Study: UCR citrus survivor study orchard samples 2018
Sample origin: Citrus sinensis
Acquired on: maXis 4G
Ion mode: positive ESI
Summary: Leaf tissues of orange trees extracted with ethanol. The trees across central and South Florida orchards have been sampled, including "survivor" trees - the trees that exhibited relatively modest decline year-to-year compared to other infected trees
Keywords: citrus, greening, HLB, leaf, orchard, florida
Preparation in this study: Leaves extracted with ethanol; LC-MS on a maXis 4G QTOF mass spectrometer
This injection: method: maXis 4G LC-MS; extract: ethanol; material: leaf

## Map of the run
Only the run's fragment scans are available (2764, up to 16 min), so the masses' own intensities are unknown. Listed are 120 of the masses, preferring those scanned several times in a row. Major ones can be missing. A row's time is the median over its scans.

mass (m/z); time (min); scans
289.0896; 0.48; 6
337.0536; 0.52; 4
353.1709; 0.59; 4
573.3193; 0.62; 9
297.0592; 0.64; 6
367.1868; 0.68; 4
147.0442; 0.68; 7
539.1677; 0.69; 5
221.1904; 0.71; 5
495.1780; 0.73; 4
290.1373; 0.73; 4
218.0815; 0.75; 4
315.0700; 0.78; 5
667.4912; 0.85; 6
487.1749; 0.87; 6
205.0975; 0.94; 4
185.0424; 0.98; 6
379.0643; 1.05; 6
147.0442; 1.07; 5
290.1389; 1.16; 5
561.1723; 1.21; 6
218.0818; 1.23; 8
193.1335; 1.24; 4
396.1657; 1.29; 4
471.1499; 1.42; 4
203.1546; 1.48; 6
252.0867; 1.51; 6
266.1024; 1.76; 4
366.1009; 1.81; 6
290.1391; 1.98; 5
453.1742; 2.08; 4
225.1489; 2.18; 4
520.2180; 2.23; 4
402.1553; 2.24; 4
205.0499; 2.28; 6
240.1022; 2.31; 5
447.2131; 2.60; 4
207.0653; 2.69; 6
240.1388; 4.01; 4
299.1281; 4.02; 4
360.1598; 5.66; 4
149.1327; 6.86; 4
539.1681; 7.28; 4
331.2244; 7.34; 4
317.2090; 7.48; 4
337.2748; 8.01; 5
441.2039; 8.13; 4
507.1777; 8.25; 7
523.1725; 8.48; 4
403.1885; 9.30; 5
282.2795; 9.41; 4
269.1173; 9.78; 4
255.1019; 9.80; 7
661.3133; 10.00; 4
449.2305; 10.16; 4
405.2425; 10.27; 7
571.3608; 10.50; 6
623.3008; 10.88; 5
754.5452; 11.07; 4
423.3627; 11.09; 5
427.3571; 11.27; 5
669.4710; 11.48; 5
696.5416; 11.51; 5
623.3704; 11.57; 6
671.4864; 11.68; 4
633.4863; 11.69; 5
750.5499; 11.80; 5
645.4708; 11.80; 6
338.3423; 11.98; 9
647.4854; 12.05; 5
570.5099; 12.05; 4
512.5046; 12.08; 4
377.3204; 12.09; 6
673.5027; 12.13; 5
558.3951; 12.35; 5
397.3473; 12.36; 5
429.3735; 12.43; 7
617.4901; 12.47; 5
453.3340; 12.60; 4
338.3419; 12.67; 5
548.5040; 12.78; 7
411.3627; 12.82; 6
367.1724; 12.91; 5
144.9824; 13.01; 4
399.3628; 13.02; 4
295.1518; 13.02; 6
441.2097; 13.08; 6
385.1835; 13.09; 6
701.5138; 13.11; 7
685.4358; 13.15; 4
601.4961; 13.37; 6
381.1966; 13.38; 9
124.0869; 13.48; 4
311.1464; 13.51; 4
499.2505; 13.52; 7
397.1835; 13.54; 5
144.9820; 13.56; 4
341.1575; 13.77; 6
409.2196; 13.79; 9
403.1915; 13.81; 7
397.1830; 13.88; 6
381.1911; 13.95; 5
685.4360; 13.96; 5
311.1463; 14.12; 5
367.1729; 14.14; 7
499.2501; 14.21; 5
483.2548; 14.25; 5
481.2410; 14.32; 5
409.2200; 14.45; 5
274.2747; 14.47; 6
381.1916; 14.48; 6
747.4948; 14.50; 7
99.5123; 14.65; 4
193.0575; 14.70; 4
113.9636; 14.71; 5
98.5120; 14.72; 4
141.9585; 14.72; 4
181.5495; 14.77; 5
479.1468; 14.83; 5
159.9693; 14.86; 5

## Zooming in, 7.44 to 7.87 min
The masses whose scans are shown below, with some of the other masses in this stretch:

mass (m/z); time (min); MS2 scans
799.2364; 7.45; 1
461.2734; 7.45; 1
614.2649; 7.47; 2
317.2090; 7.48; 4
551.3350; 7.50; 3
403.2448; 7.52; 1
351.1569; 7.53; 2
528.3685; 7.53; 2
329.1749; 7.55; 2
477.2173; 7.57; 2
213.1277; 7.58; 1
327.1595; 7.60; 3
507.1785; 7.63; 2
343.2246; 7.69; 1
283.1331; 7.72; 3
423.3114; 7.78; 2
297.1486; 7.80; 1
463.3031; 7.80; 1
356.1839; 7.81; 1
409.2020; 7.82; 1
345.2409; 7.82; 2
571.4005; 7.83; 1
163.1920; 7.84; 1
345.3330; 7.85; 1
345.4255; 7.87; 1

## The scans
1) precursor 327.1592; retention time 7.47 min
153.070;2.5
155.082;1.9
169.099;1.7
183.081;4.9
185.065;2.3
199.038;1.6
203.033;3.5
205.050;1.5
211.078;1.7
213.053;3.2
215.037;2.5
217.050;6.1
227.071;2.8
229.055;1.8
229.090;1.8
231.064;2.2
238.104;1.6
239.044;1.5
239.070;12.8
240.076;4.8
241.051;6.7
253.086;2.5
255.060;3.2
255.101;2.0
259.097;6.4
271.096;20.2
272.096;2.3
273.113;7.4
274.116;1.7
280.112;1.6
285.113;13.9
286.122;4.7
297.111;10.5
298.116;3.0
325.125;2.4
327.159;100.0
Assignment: C20H23O4+; most likely C20H22O4 as [M+H]+. No structure assigned.
Structure candidates for C20H22O4 [M+H]+, most likely first: Dentatin, C=CC(C)(C)c1c2c(c(OC)c3ccc(=O)oc13)C=CC(C)(C)O2 29%; C=CC(C)(C)c1c(OC)c2c(c3ccc(=O)oc13)OC(C)(C)C=C2 17%; other 54%
Fragment ions: 153.070 C12H9+; 183.081 C13H11O+; 199.038 C12H7O3+; 203.033 C11H7O4+; 205.050 C11H9O4+; 217.050 C12H9O4+; 227.071 C14H11O3+; 239.070 C15H11O3+; 253.086 C16H13O3+; 255.101 C16H15O3+; 259.097 C15H15O4+; 271.096 C16H15O4+; 273.113 C16H17O4+; 285.113 C17H17O4+; 297.111 C18H17O4+; 327.159 C20H23O4+ precursor

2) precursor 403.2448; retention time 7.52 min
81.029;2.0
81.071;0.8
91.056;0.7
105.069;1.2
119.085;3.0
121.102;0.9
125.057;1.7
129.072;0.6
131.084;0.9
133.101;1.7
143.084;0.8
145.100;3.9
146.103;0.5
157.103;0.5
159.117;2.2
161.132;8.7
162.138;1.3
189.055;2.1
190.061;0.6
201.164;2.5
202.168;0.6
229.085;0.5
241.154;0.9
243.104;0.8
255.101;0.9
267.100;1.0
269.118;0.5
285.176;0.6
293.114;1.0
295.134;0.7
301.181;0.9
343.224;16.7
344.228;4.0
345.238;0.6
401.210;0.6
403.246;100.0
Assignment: C22H36NaO5+; most likely C22H36O5 as [M+Na]+. No structure assigned. Likely class: Prenol lipids.
Fragment ions: 105.069 C8H9+; 119.085 C9H11+; 121.102 C9H13+; 125.057 C5H10NaO2+; 133.101 C10H13+; 145.100 C11H13+; 159.117 C12H15+; 161.132 C12H17+; 189.055 C11H9O3+; 201.164 C15H21+; 343.224 C20H32NaO3+; 403.246 C22H36NaO5+ precursor

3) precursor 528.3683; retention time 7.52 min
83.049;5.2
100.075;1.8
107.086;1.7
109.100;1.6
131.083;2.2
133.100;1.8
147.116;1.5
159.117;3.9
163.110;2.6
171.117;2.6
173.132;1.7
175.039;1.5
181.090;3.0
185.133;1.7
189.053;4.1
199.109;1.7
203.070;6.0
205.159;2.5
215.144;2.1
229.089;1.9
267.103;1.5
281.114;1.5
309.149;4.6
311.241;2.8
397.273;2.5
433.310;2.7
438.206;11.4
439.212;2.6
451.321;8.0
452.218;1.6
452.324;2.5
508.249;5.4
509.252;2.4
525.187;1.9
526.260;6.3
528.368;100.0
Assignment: Ion formula probably C32H50NO5+.

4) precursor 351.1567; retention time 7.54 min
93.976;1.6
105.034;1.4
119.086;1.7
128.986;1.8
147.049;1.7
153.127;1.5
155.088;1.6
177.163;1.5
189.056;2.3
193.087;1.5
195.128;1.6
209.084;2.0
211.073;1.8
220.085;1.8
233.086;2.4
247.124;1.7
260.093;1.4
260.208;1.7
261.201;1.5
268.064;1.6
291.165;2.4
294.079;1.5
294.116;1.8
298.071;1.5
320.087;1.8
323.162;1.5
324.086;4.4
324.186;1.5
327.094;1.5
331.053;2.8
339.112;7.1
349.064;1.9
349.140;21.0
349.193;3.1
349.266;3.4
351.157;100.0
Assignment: Ion formula probably C20H24NaO4+.

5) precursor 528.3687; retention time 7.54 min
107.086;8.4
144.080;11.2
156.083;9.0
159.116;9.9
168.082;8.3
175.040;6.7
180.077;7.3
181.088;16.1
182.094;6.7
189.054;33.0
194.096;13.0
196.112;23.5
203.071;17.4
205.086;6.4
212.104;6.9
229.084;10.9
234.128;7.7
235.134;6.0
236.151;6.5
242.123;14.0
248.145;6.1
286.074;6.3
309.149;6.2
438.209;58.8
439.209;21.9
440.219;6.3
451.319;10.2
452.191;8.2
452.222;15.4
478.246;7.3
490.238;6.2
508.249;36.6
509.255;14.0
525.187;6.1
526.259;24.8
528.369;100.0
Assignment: Ion formula probably C32H50NO5+. Another ion of the same compound would help confirm this.

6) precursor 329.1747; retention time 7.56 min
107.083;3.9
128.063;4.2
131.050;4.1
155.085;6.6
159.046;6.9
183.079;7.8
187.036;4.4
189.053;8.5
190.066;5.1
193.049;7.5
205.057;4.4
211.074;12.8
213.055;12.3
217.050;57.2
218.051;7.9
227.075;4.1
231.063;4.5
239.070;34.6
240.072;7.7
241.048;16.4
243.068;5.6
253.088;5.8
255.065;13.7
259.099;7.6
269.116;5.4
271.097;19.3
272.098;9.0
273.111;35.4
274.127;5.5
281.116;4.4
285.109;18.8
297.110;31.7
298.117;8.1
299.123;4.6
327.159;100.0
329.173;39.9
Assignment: Composition C20H25O4+; not identified further. This scan alone may not settle the call.

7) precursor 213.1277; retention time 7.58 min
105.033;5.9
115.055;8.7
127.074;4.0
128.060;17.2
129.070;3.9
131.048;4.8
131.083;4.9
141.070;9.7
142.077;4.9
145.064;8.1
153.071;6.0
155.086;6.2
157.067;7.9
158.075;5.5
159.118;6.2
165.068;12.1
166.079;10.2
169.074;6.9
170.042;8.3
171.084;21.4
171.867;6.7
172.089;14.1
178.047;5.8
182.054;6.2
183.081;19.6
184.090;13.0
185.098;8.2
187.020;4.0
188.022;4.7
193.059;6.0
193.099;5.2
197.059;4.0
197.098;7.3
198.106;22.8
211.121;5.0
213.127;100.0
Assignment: Ion formula probably C15H17O+. This spectrum alone may not be enough to confirm it.

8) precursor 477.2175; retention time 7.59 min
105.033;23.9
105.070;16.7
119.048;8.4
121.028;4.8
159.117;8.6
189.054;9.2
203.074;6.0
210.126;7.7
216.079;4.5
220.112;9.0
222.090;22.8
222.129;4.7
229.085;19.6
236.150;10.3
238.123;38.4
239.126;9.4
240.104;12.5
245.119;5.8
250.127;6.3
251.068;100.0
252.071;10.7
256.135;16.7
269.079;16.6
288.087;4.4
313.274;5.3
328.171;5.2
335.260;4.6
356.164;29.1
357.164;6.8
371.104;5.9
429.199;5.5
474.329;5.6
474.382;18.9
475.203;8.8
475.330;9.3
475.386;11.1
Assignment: By mass alone: 159.117 C12H15+, 105.070 C8H9+. No confident formula. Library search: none.

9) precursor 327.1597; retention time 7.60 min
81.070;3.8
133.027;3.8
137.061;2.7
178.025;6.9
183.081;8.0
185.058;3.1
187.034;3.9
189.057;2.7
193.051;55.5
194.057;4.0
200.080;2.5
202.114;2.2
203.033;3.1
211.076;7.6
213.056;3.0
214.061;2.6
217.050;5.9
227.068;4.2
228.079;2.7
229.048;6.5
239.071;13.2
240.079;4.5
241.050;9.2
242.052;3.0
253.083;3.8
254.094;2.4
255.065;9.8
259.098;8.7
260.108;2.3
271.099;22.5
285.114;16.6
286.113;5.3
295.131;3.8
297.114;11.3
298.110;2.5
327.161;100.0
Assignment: Neutral losses: C5H8 to 259.098. By mass alone: 81.070 C6H9+. No confident formula. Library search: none.

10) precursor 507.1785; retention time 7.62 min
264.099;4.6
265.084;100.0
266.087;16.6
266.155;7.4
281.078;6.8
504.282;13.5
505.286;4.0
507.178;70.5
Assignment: Ion formula probably C30H28NaO6+.
Fragment ions: 265.084 C15H14NaO3+; 281.078 C15H14NaO4+; 507.178 C30H28NaO6+ precursor

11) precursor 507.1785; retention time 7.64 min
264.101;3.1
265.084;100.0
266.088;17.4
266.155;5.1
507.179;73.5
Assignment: Ion formula probably C30H28NaO6+.
Fragment ions: 265.084 C15H14NaO3+; 507.179 C30H28NaO6+ precursor

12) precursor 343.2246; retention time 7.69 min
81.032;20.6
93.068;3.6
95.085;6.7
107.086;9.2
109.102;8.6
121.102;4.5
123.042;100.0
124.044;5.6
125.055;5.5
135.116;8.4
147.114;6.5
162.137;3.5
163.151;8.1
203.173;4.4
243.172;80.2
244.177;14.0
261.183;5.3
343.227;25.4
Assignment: C20H32NaO3+; most likely C20H32O3 as [M+Na]+. No structure assigned. Likely class: Prenol lipids.
Fragment ions: 81.032 C3H6NaO+; 95.085 C7H11+; 107.086 C8H11+; 109.102 C8H13+; 123.042 C5H8NaO2+; 135.116 C10H15+; 243.172 C15H24NaO+; 261.183 C15H26NaO2+; 343.227 C20H32NaO3+ precursor

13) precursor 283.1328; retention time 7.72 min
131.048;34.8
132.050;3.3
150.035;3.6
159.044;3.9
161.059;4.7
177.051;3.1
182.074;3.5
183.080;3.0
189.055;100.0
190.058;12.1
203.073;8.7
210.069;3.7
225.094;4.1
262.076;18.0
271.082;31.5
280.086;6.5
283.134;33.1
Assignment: Ion formula probably C18H19O3+.
Fragment ions: 131.048 C9H7O+; 161.059 C10H9O2+; 189.055 C11H9O3+; 283.134 C18H19O3+ precursor

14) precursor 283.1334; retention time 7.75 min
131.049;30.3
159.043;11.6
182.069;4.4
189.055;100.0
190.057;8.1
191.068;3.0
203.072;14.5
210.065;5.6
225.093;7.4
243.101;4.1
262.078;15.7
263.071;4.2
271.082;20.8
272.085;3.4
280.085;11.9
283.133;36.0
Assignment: Ion formula probably C18H19O3+.
Fragment ions: 131.049 C9H7O+; 159.043 C10H7O2+; 189.055 C11H9O3+; 243.101 C15H15O3+; 283.133 C18H19O3+ precursor

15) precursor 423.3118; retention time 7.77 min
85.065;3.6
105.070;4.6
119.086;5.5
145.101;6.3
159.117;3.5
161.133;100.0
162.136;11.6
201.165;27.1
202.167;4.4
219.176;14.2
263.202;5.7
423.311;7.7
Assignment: Ion formula probably C25H43O5+.
Fragment ions: 105.070 C8H9+; 119.086 C9H11+; 145.101 C11H13+; 161.133 C12H17+; 423.311 C25H43O5+ precursor

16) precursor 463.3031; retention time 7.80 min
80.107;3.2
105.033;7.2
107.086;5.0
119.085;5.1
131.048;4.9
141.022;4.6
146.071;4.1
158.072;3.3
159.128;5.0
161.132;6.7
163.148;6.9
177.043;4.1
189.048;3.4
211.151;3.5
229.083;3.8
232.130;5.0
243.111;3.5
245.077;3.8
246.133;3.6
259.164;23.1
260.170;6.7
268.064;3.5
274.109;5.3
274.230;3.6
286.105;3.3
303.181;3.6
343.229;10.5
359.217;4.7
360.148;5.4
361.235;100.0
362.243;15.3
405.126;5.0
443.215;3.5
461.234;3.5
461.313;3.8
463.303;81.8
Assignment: Ion formula probably C25H44NaO6+.
Fragment ions: 105.033 C7H5O+; 107.086 C8H11+; 119.085 C9H11+; 161.132 C12H17+; 163.148 C12H19+; 361.235 C20H34NaO4+; 463.303 C25H44NaO6+ precursor

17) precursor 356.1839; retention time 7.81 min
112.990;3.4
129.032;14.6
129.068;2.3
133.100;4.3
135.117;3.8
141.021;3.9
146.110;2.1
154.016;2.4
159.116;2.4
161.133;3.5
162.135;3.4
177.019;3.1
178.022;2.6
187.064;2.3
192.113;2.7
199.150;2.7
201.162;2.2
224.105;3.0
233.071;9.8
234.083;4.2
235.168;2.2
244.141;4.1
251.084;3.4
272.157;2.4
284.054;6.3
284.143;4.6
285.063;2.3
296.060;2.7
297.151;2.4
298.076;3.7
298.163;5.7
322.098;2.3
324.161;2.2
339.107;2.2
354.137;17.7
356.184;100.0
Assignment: Composition C19H27NNaO4+; not identified further. Another ion of the same compound would help confirm this.

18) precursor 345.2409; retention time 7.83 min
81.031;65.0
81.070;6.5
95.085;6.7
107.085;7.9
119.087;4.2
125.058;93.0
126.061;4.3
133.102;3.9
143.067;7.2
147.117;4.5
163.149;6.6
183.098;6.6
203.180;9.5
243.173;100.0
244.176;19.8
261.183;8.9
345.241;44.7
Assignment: C20H34NaO3+; most likely C20H34O3 as [M+Na]+. No structure assigned.
Structure candidates for C20H34O3 [M+Na]+, most likely first: CC(C)CC(=O)OC1CC2(C)OC(C)(C)C1CC1C(C)CCC12 11%; CC1=CCC2(C)CCC(O)(C(C)C)C2C(OC(=O)CC(C)C)C1 5%; CCC(C)C(=O)OC(C)(C)C12CC3CC(C1)C(C(C)(C)O)(C3)C2 4%; other 80%
Fragment ions: 81.031 C3H6NaO+; 81.070 C6H9+; 95.085 C7H11+; 107.085 C8H11+; 125.058 C5H10NaO2+; 143.067 C5H12NaO3+; 147.117 C11H15+; 243.173 C15H24NaO+; 261.183 C15H26NaO2+; 345.241 C20H34NaO3+ precursor

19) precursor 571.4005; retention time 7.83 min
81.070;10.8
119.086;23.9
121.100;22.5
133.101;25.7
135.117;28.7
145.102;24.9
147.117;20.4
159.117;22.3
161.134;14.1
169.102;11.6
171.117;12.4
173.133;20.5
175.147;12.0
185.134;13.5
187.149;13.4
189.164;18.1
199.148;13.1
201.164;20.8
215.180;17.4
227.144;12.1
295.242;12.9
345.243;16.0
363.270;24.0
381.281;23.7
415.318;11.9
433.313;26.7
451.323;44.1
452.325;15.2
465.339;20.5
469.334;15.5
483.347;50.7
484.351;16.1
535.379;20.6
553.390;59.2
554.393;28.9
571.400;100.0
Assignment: Neutral losses: H2O to 553.390, 2 H2O to 535.379. By mass alone: 173.133 C13H17+, 171.117 C13H15+, 169.102 C13H13+, 159.117 C12H15+, 147.117 C11H15+, 135.117 C10H15+, 133.101 C10H13+, 121.100 C9H13+, 119.086 C9H11+, 81.070 C6H9+. No confident formula. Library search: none.

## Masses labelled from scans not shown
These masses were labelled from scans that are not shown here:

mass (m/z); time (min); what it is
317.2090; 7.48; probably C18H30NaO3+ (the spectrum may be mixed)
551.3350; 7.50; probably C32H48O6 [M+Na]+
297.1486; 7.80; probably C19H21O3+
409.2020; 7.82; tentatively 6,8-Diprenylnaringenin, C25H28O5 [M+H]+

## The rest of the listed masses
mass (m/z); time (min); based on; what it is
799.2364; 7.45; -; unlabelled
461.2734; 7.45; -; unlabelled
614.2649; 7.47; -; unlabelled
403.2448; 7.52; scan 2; probably C22H36O5 [M+Na]+
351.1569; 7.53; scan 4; tentatively C20H24NaO4+
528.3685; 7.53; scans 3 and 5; tentatively C32H50NO5+
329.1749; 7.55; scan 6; probably C20H25O4+
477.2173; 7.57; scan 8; unlabelled
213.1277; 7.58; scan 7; tentatively C15H17O+
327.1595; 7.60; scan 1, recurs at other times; probably C20H22O4 [M+H]+ (perhaps background, or a peak's tail)
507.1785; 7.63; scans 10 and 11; tentatively C30H28NaO6+
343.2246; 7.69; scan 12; probably C20H32O3 [M+Na]+
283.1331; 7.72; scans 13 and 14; tentatively C18H19O3+
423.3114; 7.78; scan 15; tentatively C25H43O5+
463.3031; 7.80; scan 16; tentatively C25H44NaO6+
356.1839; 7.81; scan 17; probably C19H27NNaO4+
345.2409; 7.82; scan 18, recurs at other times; probably C20H34O3 [M+Na]+ (perhaps background, or a peak's tail)
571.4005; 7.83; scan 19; unlabelled
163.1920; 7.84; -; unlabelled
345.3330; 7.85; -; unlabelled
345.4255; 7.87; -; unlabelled